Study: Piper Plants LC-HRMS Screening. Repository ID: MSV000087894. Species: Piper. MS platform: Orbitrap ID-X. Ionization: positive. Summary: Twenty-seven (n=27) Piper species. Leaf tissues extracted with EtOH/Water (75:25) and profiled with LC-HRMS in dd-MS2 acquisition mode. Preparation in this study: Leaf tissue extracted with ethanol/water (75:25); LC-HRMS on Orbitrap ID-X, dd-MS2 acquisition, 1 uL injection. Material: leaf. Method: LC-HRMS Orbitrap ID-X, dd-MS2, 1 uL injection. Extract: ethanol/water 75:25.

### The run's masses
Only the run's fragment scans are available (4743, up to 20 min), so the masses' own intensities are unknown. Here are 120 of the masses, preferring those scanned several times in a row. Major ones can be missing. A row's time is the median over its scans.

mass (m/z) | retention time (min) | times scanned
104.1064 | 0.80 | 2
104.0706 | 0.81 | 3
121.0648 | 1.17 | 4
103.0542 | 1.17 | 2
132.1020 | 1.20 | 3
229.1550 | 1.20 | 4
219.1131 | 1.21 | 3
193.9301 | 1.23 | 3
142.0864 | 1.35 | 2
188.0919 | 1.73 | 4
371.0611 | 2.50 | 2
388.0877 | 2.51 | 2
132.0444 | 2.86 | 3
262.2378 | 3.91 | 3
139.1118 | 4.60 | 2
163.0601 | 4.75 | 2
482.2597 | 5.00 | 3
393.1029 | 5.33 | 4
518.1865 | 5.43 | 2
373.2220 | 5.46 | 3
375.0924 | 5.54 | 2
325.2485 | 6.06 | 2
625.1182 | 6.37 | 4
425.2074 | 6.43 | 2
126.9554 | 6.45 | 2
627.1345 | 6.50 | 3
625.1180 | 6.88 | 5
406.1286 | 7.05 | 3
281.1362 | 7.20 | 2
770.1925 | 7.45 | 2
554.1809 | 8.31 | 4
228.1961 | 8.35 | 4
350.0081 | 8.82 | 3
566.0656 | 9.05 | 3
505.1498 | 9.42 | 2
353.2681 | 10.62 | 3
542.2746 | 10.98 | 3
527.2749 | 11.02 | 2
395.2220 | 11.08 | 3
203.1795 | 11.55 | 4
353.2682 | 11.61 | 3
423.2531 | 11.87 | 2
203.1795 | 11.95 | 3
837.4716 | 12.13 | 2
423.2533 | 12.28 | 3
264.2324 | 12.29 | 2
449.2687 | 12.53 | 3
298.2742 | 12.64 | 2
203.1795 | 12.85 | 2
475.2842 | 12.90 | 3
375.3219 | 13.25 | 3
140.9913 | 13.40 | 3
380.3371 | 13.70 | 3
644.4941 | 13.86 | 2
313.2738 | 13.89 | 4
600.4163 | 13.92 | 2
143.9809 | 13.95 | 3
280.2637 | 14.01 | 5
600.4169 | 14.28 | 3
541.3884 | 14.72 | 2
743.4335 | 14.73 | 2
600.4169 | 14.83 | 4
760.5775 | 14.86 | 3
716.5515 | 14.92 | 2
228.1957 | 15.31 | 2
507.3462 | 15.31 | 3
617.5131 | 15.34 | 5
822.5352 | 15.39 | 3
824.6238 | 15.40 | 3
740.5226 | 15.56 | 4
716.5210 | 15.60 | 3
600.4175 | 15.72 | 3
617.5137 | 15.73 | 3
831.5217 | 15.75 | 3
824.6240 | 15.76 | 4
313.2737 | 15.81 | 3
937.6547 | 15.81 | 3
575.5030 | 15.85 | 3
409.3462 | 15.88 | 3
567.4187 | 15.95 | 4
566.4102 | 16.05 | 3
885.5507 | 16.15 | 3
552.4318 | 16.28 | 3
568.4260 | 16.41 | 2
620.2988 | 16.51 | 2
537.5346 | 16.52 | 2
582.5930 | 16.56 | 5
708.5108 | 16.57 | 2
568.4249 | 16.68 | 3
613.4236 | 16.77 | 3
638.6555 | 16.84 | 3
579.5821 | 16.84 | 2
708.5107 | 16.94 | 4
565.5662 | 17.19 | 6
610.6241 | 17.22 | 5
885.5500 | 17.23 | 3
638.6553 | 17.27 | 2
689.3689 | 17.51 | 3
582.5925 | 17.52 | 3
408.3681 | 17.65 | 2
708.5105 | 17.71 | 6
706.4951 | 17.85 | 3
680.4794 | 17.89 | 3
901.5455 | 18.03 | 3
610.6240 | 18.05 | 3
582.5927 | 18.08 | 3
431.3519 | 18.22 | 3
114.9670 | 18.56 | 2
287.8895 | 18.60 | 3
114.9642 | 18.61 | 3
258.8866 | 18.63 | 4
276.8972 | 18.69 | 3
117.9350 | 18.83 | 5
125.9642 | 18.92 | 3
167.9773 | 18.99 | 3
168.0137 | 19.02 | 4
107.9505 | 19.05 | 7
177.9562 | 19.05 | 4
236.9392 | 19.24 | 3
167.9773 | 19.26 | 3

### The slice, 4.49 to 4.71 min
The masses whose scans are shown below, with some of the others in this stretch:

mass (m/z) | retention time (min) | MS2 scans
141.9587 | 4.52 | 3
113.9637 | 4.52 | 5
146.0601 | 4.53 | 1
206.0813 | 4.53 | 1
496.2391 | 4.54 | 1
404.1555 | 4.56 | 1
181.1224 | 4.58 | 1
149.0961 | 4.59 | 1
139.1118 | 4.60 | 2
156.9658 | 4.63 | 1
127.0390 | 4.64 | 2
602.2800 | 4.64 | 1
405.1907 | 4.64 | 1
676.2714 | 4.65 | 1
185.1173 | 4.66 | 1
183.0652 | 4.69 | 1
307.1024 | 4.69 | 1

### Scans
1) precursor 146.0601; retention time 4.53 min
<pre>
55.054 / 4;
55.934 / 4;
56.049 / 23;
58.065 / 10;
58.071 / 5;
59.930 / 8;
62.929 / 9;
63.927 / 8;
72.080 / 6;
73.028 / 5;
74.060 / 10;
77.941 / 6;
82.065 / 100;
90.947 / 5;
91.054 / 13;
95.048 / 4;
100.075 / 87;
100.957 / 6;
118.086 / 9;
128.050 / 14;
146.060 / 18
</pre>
Composition C9H8NO+; not identified further.

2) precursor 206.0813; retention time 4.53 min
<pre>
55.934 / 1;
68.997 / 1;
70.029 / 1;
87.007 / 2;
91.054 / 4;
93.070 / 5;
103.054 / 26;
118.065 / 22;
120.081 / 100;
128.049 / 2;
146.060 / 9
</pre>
Composition C11H12NO3+; not identified further.
Structure candidates for C11H11NO3 [M+H]+, most likely first:
  12% 3-(2,3-dihydroindol-1-yl)-3-oxopropanoic acid, O=C(O)CC(=O)N1CCc2ccccc21
  3% O=C(O)CC(=O)NC=Cc1ccccc1 (in silico)
  85% other
Peaks:
  91.054 = C7H7+ loss of C4H5NO3
  93.070 = C7H9+ loss of C4H3NO3
  103.054 = C8H7+ loss of C3H5NO3
  118.065 = C8H8N+ loss of C3H4O3
  120.081 = C8H10N+ loss of C3H2O3
  146.060 = C9H8NO+ loss of C2H4O2

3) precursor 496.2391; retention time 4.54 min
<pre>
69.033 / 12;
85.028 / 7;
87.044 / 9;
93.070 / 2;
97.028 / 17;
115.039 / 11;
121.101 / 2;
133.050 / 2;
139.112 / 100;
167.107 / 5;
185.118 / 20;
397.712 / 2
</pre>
C21H38NO12+; most likely C21H34O12 as [M+NH4]+. No structure assigned.
Peaks:
  69.033 = C4H5O+
  85.028 = C4H5O2+
  87.044 = C4H7O2+
  97.028 = C5H5O2+
  115.039 = C5H7O3+
  139.112 = C9H15O+
  167.107 = C10H15O2+
  185.118 = C10H17O3+

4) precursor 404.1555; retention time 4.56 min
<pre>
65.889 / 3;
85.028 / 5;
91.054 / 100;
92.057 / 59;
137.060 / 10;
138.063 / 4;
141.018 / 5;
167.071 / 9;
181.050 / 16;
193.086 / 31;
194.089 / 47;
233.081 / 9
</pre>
Low-mass fragments fit 167.071 C9H11O3+, 141.018 C6H5O4+, 91.054 C7H7+, 85.028 C4H5O2+. Commonly read as 91.054 (benzyl or tropylium), though other structures fit. No confident formula. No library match.

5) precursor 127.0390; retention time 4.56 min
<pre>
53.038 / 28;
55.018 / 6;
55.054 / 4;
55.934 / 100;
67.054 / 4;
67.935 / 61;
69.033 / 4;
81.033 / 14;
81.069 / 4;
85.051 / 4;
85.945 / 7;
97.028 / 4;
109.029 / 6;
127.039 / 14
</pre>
Composition C6H7O3+; not identified further. Some main peaks are unassigned, so the spectrum may be mixed.

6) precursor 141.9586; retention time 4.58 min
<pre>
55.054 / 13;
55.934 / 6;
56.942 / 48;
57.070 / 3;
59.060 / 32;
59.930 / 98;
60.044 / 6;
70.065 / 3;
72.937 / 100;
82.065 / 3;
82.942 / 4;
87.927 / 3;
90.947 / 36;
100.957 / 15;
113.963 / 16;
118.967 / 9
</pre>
Reads as inorganic or metal-containing ion.

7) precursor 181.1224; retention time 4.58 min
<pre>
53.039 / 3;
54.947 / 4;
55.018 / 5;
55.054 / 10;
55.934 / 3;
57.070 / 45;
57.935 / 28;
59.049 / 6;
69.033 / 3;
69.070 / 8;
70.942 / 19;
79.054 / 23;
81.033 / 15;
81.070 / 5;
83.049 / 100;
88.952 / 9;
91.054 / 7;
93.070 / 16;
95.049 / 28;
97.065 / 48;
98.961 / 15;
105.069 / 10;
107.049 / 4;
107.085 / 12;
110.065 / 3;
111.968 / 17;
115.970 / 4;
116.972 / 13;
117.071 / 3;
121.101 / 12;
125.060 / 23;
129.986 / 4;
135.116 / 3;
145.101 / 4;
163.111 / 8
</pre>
C11H17O2+; most likely C11H16O2 as [M+H]+. No structure assigned.
Peaks:
  55.018 = C3H3O+ loss of C8H14O
  55.054 = C4H7+ loss of C7H10O2
  57.070 = C4H9+ loss of C7H8O2
  59.049 = C3H7O+ loss of C8H10O
  69.070 = C5H9+ loss of C6H8O2
  79.054 = C6H7+ loss of C5H10O2
  81.033 = C5H5O+ loss of C6H12O
  81.070 = C6H9+ loss of C5H8O2
  83.049 = C5H7O+ loss of C6H10O
  91.054 = C7H7+ loss of C4H10O2
  93.070 = C7H9+ loss of C4H8O2
  95.049 = C6H7O+ loss of C5H10O
  97.065 = C6H9O+ loss of C5H8O
  105.069 = C8H9+ loss of C3H8O2
  107.085 = C8H11+ loss of C3H6O2
  121.101 = C9H13+ loss of C2H4O2
  125.060 = C7H9O2+ loss of C4H8
  145.101 = C11H13+ loss of 2 H2O
  163.111 = C11H15O+ loss of H2O

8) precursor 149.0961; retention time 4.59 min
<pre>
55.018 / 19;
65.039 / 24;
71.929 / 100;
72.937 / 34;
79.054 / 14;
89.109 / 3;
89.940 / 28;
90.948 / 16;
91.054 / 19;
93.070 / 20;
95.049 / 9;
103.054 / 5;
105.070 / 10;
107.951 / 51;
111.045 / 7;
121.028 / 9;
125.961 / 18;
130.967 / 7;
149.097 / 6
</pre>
Composition C10H13O+; not identified further. Some main peaks are unassigned, so the spectrum may be mixed.

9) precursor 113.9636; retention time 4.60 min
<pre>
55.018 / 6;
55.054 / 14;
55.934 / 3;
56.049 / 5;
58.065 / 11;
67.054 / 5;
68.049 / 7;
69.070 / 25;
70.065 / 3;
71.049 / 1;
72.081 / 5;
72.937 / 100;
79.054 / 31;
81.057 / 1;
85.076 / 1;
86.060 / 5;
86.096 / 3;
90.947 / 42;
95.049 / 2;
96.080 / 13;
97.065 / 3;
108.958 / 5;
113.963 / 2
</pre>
Likely iron adduct ion: FeC2H4NO+.

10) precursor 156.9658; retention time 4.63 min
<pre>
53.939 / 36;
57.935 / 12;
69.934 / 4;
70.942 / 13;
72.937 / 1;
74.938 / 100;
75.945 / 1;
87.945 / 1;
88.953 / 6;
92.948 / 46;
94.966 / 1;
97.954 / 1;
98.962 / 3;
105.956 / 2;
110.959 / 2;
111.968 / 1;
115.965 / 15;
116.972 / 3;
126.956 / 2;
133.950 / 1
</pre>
Reads as inorganic or metal-containing ion.

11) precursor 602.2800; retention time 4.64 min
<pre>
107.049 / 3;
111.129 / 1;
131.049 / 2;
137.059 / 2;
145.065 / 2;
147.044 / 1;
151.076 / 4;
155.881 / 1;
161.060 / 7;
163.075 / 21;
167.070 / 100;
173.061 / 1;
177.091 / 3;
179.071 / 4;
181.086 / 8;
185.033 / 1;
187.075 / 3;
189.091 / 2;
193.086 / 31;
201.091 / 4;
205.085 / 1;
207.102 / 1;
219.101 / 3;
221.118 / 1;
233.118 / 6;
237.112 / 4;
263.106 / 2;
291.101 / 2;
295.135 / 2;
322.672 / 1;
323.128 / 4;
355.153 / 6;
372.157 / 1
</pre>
[M+NH4]+ of C28H40O13; a weak lead is COc1cc(CC(CO)C(COC2OC(CO)C(O)C(O)C2O)Cc2cc(OC)c(O)c(OC)c2)cc(OC)c1O or something close to it. Class: Lignan glycosides.
Structure candidates for C28H40O13 [M+NH4]+, most likely first:
  23% COc1cc(CC(CO)C(COC2OC(CO)C(O)C(O)C2O)Cc2cc(OC)c(O)c(OC)c2)cc(OC)c1O
  4% COCC(Cc1cc(OC)c(O)c(OC)c1)C(COC1OC(CO)C(O)C(O)C1O)Cc1cc(O)c(O)c(OC)c1
  3% COc1cc(CC(CO)C(CO)Cc2cc(OC)c(OC3OC(CO)C(O)C(O)C3O)c(OC)c2)cc(OC)c1O
  70% other
Peaks:
  151.076 = C9H11O2+
  161.060 = C10H9O2+
  163.075 = C10H11O2+
  167.070 = C9H11O3+
  181.086 = C10H13O3+
  193.086 = C11H13O3+
  233.118 = C14H17O3+
  237.112 = C13H17O4+
  323.128 = C20H19O4+

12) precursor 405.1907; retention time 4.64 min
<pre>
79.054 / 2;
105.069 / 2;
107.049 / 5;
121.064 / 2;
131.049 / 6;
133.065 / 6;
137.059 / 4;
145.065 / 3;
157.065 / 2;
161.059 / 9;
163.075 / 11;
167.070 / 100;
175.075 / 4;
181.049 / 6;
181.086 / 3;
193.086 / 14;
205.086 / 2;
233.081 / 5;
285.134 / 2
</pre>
Composition C22H29O7+; not identified further.
Peaks:
  107.049 = C7H7O+
  131.049 = C9H7O+
  133.065 = C9H9O+
  137.059 = C8H9O2+
  161.059 = C10H9O2+
  163.075 = C10H11O2+
  167.070 = C9H11O3+
  181.049 = C9H9O4+
  193.086 = C11H13O3+
  233.081 = C13H13O4+ loss of C9H16O3

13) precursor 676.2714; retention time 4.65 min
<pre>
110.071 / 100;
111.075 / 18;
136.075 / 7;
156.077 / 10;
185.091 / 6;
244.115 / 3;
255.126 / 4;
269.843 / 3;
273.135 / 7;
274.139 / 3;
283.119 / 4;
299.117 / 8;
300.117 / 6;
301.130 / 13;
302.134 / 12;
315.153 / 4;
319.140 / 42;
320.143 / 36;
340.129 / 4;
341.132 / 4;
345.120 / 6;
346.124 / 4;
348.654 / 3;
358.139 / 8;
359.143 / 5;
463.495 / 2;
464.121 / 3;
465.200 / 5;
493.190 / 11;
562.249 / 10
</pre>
Low-mass fragments fit 156.077 C6H10N3O2+, 136.075 C8H10NO+, 110.071 C5H8N3+. Commonly read as 110.071 (histidine immonium), though other structures fit. Ranked ion formulas (unconfirmed): C32H42N3O13+ 0.08. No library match.

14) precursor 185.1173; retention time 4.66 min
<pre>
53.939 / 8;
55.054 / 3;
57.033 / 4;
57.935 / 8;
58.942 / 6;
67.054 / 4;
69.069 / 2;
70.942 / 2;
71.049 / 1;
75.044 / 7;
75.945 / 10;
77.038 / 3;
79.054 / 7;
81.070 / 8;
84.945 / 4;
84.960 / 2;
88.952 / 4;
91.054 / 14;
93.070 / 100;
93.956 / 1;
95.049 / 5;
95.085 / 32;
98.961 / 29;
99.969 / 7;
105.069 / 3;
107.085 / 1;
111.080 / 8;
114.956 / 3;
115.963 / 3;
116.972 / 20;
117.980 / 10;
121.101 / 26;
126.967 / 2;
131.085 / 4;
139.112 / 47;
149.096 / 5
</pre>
Composition C10H17O3+; not identified further.
Peaks:
  75.044 = C3H7O2+ loss of C7H10O
  79.054 = C6H7+ loss of C4H10O3
  81.070 = C6H9+ loss of C4H8O3
  91.054 = C7H7+
  93.070 = C7H9+ loss of C3H8O3
  95.049 = C6H7O+ loss of C4H10O2
  95.085 = C7H11+ loss of C3H6O3
  111.080 = C7H11O+ loss of C3H6O2
  121.101 = C9H13+ loss of CH2O2 + H2O
  139.112 = C9H15O+ loss of CH2O2
  149.096 = C10H13O+ loss of 2 H2O

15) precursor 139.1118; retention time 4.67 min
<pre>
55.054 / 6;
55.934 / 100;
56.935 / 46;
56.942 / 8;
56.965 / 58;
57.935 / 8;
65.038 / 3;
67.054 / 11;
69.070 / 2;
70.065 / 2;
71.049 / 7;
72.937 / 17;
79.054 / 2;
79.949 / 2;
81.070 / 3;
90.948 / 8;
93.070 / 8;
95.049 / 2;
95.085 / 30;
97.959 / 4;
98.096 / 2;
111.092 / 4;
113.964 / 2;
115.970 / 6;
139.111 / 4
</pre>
Tentative composition C9H15O+. Some main peaks are unassigned, so the spectrum may be mixed.

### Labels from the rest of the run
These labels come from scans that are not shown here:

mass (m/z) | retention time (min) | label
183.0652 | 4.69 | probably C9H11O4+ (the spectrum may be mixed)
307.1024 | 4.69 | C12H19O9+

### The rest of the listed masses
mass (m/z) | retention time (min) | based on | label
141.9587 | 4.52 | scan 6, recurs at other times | probably an inorganic or metal-containing ion (perhaps background, or a peak's tail)
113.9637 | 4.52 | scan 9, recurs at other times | probably an iron adduct ion (perhaps background, or a peak's tail)
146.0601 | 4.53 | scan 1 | probably C9H8NO+
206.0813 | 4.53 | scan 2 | C11H12NO3+
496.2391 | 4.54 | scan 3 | probably C21H34O12 [M+NH4]+
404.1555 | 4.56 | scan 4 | no label
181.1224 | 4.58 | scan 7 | probably C11H16O2 [M+H]+
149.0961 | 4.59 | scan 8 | probably C10H13O+ (the spectrum may be mixed)
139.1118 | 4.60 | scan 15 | tentatively C9H15O+ (the spectrum may be mixed)
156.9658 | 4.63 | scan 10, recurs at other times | probably an inorganic or metal-containing ion (perhaps background, or a peak's tail)
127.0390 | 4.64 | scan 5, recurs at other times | probably C6H7O3+ (the spectrum may be mixed) (perhaps background, or a peak's tail)
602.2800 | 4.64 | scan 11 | tentatively COc1cc(CC(CO)C(COC2OC(CO)C(O)C(O)C2O)Cc2cc(OC)c(O)c(OC)c2)cc(OC)c1O or an isomer, C28H40O13 [M+NH4]+
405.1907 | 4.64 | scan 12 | C22H29O7+
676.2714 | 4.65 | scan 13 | no label
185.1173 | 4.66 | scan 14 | C10H17O3+